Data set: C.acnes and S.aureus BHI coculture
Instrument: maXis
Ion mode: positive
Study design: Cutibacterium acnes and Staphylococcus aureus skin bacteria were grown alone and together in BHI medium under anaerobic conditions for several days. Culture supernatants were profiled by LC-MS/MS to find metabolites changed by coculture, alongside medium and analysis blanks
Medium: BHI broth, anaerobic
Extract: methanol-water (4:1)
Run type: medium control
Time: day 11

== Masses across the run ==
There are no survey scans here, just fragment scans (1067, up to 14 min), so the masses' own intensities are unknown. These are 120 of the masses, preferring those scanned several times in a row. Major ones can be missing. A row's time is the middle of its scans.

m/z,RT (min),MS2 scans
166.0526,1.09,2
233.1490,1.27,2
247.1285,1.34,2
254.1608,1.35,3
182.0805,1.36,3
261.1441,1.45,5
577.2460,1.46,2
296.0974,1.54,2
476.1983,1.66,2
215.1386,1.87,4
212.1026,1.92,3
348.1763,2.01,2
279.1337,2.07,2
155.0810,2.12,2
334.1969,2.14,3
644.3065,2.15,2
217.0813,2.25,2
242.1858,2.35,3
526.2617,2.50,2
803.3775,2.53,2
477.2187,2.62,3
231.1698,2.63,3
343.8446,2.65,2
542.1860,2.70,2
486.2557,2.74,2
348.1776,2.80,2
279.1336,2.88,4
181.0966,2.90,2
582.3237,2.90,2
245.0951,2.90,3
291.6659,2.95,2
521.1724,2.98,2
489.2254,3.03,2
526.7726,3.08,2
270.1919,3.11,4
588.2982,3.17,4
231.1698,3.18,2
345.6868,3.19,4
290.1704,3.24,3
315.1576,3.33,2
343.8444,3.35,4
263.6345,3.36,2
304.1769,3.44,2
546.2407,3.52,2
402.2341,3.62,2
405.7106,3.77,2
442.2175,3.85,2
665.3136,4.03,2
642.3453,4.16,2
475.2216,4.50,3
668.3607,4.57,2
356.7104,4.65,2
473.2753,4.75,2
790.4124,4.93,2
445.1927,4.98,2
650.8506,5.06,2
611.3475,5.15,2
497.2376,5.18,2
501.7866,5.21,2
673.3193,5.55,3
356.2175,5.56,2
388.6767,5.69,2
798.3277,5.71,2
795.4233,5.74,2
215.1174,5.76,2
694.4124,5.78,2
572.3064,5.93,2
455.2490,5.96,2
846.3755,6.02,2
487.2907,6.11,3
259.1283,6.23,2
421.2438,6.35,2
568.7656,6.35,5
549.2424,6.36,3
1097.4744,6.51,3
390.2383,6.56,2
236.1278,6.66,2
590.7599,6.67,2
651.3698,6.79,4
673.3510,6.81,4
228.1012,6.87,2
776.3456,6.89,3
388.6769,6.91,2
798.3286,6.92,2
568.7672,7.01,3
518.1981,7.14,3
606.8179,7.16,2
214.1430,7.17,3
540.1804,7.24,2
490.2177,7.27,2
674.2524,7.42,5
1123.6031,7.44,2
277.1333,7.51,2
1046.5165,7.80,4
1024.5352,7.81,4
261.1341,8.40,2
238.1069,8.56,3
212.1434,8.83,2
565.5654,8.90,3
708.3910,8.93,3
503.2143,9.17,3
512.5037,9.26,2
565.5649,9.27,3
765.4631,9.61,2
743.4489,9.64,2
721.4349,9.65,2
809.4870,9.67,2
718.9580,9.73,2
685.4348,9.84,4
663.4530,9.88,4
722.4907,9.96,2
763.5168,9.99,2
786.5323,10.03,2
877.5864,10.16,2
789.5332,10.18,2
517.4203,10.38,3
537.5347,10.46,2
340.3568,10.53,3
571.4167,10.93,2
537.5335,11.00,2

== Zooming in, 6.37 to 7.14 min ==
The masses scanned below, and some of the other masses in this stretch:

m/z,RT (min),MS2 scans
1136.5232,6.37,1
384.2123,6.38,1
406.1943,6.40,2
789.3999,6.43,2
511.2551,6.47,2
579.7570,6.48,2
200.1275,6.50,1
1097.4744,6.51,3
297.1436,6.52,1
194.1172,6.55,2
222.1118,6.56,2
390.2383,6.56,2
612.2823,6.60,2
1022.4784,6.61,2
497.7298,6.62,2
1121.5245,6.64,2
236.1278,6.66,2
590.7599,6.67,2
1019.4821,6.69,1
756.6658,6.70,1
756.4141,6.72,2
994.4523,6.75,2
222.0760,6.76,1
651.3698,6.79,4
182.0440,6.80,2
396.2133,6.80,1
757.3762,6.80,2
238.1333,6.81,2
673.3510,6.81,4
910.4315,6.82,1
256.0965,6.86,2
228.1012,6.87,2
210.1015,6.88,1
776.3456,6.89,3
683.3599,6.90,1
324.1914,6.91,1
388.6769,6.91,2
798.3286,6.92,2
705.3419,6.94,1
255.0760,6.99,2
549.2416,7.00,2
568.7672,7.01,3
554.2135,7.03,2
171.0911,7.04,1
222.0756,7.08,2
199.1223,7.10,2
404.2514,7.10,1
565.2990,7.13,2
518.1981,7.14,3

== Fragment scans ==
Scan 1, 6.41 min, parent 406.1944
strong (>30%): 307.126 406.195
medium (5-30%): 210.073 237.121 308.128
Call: Likely formula C18H29N3O6 ([M+Na]+, ion C18H29N3NaO6+). (p = 0.99).
Peaks: m/z 210.073 C8H13NNaO4+; m/z 307.126 C15H19N2O5+; m/z 406.195 precursor

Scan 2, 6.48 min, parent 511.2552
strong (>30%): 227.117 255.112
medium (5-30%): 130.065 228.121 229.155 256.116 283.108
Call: Likely formula C27H34N4O6 ([M+H]+, ion C27H35N4O6+). (p = 0.95).
Peaks: m/z 130.065 C9H8N+; m/z 227.117 C14H15N2O+; m/z 229.155 C11H21N2O3+; m/z 255.112 C15H15N2O2+

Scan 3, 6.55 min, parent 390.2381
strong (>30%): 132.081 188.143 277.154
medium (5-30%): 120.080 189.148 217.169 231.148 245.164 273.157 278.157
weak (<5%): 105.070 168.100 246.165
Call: Ion formula probably C21H32N3O4+. (p = 0.78).
Peaks: m/z 105.070 C8H9+; m/z 120.080 C8H10N+; m/z 132.081 C9H10N+; m/z 168.100 C9H14NO2+; m/z 188.143 C13H18N+; m/z 217.169 C14H21N2+; m/z 231.148 C14H19N2O+; m/z 245.164 C15H21N2O+; m/z 277.154 C15H21N2O3+

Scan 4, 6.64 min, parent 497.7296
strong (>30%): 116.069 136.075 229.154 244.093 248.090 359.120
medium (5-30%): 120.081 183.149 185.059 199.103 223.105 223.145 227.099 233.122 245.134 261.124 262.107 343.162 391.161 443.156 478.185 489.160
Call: Small ions: 136.075 C8H10NO+, 120.081 C8H10N+.

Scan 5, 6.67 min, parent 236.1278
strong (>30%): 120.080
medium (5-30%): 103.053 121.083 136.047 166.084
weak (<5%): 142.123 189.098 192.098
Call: Likely formula C13H17NO3 ([M+H]+, ion C13H18NO3+). This scan alone may not settle the call. (p = 0.77).
Ranked candidates for C13H17NO3 [M+H]+: Phe-C4:0, CCCC(=O)NC(Cc1ccccc1)C(=O)O 34%; 2-(2-methylpropanoylamino)-3-phenylpropanoic acid, CC(C)C(=O)NC(Cc1ccccc1)C(=O)O 3%; other 63%
Peaks: m/z 103.053 C8H7+; m/z 120.080 C8H10N+

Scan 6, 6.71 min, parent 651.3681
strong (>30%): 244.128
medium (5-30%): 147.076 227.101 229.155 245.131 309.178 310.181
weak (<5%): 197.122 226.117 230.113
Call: Likely formula C31H50N6O9 ([M+H]+, ion C31H51N6O9+). (p = 0.89).
Peaks: m/z 147.076 C5H11N2O3+; m/z 226.117 C10H16N3O3+; m/z 227.101 C10H15N2O4+; m/z 230.113 C9H16N3O4+; m/z 244.128 C10H18N3O4+

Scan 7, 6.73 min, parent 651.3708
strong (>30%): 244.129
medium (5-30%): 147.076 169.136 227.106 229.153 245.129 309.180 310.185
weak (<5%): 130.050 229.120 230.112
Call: Composition C31H51N6O9+; not identified further. (p = 0.95).
Peaks: m/z 130.050 C5H8NO3+; m/z 147.076 C5H11N2O3+; m/z 227.106 C15H15O2+; m/z 229.120 C15H17O2+; m/z 229.153 C11H21N2O3+; m/z 244.129 C10H18N3O4+

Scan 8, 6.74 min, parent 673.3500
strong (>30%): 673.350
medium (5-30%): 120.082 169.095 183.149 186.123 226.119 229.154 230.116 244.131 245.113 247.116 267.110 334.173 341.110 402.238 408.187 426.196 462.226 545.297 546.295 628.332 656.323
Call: Appears at about the same time as scan 6, and together they fit one molecule, C31H50N6O9, as [M+H]+ there and [M+Na]+ here. The ion is then C31H50N6NaO9+.
Peaks: m/z 169.095 C6H11N5O+•; m/z 183.149 C10H19N2O+; m/z 186.123 C8H16N3O2+; m/z 226.119 C13H17NNaO+; m/z 229.154 C11H21N2O3+; m/z 230.116 C14H16NO2+; m/z 267.110 C14H16N2NaO2+; m/z 334.173 C15H25N3NaO4+; m/z 462.226 C28H32NO5+; m/z 628.332 C30H47N5NaO8+; m/z 656.323 C31H47N5NaO9+; m/z 673.350 precursor

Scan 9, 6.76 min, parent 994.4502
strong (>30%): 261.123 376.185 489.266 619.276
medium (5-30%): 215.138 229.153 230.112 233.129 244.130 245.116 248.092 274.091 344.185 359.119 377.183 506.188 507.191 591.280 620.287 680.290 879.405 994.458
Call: Ion formula probably C47H64N9O15+. (p = 0.61).
Peaks: m/z 215.138 C10H19N2O3+; m/z 229.153 C11H21N2O3+; m/z 230.112 C9H16N3O4+; m/z 244.130 C11H14N7+; m/z 245.116 C15H17O3+; m/z 248.092 C14H10N5+; m/z 261.123 C14H17N2O3+; m/z 376.185 C19H26N3O5+; m/z 879.405 C39H59N8O15+; m/z 994.458 precursor

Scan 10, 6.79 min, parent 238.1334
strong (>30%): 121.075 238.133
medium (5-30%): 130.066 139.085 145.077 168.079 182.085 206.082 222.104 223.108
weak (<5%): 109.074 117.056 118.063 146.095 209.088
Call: Likely formula C15H15N3 ([M+H]+, ion C15H16N3+). (p = 0.91). Class: Indoles and derivatives. This scan alone may not settle the call.
Peaks: m/z 121.075 C7H9N2+; m/z 146.095 C10H12N+; m/z 168.079 C12H10N+; m/z 238.133 precursor

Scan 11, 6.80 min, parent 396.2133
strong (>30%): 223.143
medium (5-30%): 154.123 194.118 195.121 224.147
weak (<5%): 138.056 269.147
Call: Likely formula C19H29N3O6 ([M+H]+, ion C19H30N3O6+). (p = 0.73). Class: Carboxylic acids and derivatives.
Peaks: m/z 194.118 C11H16NO2+; m/z 223.143 C12H19N2O2+

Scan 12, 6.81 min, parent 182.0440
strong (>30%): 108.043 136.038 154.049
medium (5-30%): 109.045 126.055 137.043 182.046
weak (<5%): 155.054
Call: Likely formula C8H7NO4 ([M+H]+, ion C8H8NO4+). (p = 0.94).
Peaks: m/z 108.043 C6H6NO+; m/z 136.038 C7H6NO2+; m/z 154.049 C7H8NO3+

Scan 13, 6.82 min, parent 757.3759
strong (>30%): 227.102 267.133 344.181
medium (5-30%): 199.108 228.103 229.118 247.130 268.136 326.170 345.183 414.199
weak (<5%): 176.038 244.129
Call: Ion formula probably C37H53N6O11+. (p = 0.78).
Peaks: m/z 199.108 C9H15N2O3+; m/z 244.129 C10H18N3O4+; m/z 247.130 C11H15N6O+; m/z 326.170 C15H24N3O5+; m/z 344.181 C15H26N3O6+; m/z 414.199 C22H28N3O5+

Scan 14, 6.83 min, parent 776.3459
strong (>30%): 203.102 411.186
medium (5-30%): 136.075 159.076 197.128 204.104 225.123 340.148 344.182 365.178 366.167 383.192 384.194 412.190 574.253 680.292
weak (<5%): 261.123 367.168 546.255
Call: Likely formula C35H49N7O13 ([M+H]+, ion C35H50N7O13+). (p = 0.94). Class: Polypeptides.
Ranked candidates for C35H49N7O13 [M+H]+: CC(C)CC(NC(=O)C1CCC(=O)N1)C(=O)NC(CC(=O)O)C(=O)NC(C)C(=O)NC(Cc1ccc(O)cc1)C(=O)N1CCCC1C(=O)NC(CO)C(=O)O (in silico) 10%; other 90%
Peaks: m/z 136.075 C8H10NO+; m/z 159.076 C6H11N2O3+; m/z 197.128 C10H17N2O2+; m/z 203.102 C8H15N2O4+; m/z 225.123 C11H17N2O3+; m/z 261.123 C14H17N2O3+; m/z 340.148 C15H22N3O6+; m/z 344.182 C16H22N7O2+; m/z 366.167 C18H20N7O2+; m/z 411.186 C18H27N4O7+; m/z 574.253 C32H36N3O7+; m/z 680.292 C34H42N5O10+

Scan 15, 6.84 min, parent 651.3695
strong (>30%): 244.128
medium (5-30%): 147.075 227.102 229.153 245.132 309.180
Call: Composition C31H51N6O9+; not identified further. (p = 0.95).
Peaks: m/z 147.075 C5H11N2O3+; m/z 229.153 C11H21N2O3+; m/z 244.128 C10H18N3O4+

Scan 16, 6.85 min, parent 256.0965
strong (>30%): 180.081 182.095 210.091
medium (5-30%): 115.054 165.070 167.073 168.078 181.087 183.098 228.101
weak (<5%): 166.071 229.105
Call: [M+H]+ of C15H13NO3; best candidate, uncertain: O=Cc1ccc2n1C(Cc1ccccc1)C(=O)OC2. (p = 0.62).
Ranked candidates for C15H13NO3 [M+H]+: O=Cc1ccc2n1C(Cc1ccccc1)C(=O)OC2 62%; O=C(O)Cc1cc2c([nH]1)C(=O)c1ccccc1CC2 4%; other 34%
Peaks: m/z 115.054 C9H7+; m/z 165.070 C13H9+; m/z 167.073 C12H9N+•; m/z 180.081 C13H10N+; m/z 182.095 C13H12N+; m/z 210.091 C14H12NO+; m/z 228.101 C14H14NO2+

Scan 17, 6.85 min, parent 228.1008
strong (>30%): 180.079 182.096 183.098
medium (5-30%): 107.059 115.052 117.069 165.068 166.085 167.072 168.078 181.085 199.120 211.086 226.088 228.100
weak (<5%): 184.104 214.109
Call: Likely formula C14H13NO2 ([M+H]+, ion C14H14NO2+). This scan alone may not settle the call. (p = 0.89).
Ranked candidates for C14H13NO2 [M+H]+: 2-(2-anilinophenyl)acetic acid, O=C(O)Cc1ccccc1Nc1ccccc1 38%; 1,2,3,4-tetrahydrobenzo[f]quinoline-3-carboxylic acid, O=C(O)C1CCc2c(ccc3ccccc23)N1 5%; other 57%
Peaks: m/z 117.069 C9H9+; m/z 167.072 C12H9N+•; m/z 180.079 C13H10N+; m/z 182.096 C13H12N+; m/z 228.100 precursor

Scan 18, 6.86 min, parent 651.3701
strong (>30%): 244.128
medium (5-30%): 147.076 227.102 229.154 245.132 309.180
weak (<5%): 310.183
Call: Composition C31H51N6O9+; not identified further. (p = 0.95).
Peaks: m/z 147.076 C5H11N2O3+; m/z 229.154 C11H21N2O3+; m/z 244.128 C10H18N3O4+

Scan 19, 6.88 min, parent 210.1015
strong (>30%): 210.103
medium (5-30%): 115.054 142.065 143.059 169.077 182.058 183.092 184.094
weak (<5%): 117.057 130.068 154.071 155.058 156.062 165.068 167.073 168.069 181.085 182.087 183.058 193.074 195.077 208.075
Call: Likely calcium adduct ion: CaC7H19N2ONa+. (p = 0.52)

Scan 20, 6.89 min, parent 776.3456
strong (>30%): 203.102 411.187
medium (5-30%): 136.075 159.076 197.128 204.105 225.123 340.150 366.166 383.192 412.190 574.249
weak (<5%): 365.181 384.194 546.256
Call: Likely formula C35H49N7O13 ([M+H]+, ion C35H50N7O13+). (p = 0.95). Class: Polypeptides.
Ranked candidates for C35H49N7O13 [M+H]+: CC(C)CC(NC(=O)C1CCC(=O)N1)C(=O)NC(CC(=O)O)C(=O)NC(C)C(=O)NC(Cc1ccc(O)cc1)C(=O)N1CCCC1C(=O)NC(CO)C(=O)O (in silico) 10%; other 90%
Peaks: m/z 136.075 C8H10NO+; m/z 159.076 C6H11N2O3+; m/z 197.128 C10H17N2O2+; m/z 203.102 C8H15N2O4+; m/z 225.123 C11H17N2O3+; m/z 365.181 C17H25N4O5+

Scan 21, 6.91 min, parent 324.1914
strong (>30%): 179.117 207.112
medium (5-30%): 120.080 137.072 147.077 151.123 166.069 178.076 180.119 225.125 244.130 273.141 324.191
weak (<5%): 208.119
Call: Ion formula probably C16H26N3O4+. (p = 0.73).
Peaks: m/z 120.080 C8H10N+; m/z 147.077 C5H11N2O3+; m/z 151.123 C9H15N2+; m/z 179.117 C10H15N2O+; m/z 207.112 C11H15N2O2+; m/z 324.191 precursor

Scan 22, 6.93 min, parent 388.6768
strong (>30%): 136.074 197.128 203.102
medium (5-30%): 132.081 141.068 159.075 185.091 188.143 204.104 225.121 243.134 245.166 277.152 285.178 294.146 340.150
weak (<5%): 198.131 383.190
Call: Small ions: 159.075 C6H11N2O3+, 132.081 C9H10N+.

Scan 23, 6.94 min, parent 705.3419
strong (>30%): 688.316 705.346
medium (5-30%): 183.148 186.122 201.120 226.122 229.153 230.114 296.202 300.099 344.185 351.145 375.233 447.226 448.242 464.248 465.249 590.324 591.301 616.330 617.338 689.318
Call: No confident match or formula.

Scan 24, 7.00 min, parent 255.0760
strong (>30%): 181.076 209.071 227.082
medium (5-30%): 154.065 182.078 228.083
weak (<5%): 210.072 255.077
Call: Ion formula probably C14H11N2O3+. The call may need more than this one scan.

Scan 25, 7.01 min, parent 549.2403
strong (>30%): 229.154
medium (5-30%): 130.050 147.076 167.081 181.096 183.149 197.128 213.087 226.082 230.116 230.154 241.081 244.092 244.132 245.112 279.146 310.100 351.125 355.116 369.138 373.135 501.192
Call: Small ions: 167.081 C8H11N2O2+, 147.076 C5H11N2O3+.

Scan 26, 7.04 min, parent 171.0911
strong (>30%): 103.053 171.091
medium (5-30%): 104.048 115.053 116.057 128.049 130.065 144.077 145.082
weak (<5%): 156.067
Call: Composition C11H11N2+; not identified further. (p = 0.96). Class: Diazines. This scan alone may not settle the call.
Peaks: m/z 103.053 C8H7+; m/z 115.053 C9H7+; m/z 128.049 C9H6N+; m/z 130.065 C9H8N+; m/z 156.067 C10H8N2+•; m/z 171.091 precursor

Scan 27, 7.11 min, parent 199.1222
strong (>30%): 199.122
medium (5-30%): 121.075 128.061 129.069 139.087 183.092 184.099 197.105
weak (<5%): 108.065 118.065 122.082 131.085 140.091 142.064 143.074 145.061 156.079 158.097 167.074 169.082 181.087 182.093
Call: Composition C13H15N2+; not identified further. This scan alone may not settle the call.

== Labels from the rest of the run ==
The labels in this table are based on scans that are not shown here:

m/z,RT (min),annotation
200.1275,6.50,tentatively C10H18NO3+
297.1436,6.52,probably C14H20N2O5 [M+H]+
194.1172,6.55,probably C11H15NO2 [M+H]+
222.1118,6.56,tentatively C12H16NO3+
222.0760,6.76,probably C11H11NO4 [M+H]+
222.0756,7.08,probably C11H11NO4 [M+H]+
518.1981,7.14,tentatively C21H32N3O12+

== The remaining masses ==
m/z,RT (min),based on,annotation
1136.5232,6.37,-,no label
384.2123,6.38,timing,probably [M+H]+ of the molecule that gives 406.1943 (C18H29N3O6)
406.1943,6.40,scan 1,probably C18H29N3O6 [M+Na]+
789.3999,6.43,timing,probably [2M+Na]+ of the molecule that gives 406.1943 (C18H29N3O6)
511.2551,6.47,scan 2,probably C27H34N4O6 [M+H]+
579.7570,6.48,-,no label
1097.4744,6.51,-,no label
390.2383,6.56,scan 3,tentatively C21H32N3O4+
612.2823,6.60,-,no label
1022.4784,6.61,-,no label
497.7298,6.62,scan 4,no label
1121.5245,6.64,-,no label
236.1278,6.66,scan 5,probably C13H17NO3 [M+H]+
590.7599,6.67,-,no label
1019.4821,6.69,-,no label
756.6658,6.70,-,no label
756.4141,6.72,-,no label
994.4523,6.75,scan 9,tentatively C47H64N9O15+
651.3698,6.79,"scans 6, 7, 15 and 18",probably C31H50N6O9 [M+H]+
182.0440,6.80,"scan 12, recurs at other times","probably C8H7NO4 [M+H]+ (perhaps background, or a peak's tail)"
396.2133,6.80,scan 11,probably C19H29N3O6 [M+H]+
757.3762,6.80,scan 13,tentatively C37H53N6O11+
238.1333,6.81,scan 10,probably C15H15N3 [M+H]+
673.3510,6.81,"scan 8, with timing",probably [M+Na]+ of the molecule that gives 651.3698 (C31H50N6O9)
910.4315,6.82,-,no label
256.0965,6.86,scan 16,"tentatively O=Cc1ccc2n1C(Cc1ccccc1)C(=O)OC2, C15H13NO3 [M+H]+"
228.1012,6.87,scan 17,probably C14H13NO2 [M+H]+
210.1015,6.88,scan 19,probably a calcium adduct ion
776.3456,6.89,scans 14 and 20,probably C35H49N7O13 [M+H]+
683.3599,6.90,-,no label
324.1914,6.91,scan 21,tentatively C16H26N3O4+
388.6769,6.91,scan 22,no label
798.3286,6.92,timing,probably [M+Na]+ of the molecule that gives 776.3456 (C35H49N7O13)
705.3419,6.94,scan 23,no label
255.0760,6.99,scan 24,tentatively C14H11N2O3+
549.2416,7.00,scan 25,no label
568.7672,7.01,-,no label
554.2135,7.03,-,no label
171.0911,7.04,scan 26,probably C11H11N2+
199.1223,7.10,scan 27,probably C13H15N2+
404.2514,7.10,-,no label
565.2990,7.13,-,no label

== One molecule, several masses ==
- At 6.40 min, 3 masses probably come from one molecule, C18H29N3O6: 406.1943 [M+Na]+, 384.2123 [M+H]+ and 789.3999 [2M+Na]+.
- At 6.79 min, 2 masses probably come from one molecule, C31H50N6O9: 651.3698 [M+H]+ and 673.3510 [M+Na]+.
- At 6.89 min, 2 masses probably come from one molecule, C35H49N7O13: 776.3456 [M+H]+ and 798.3286 [M+Na]+.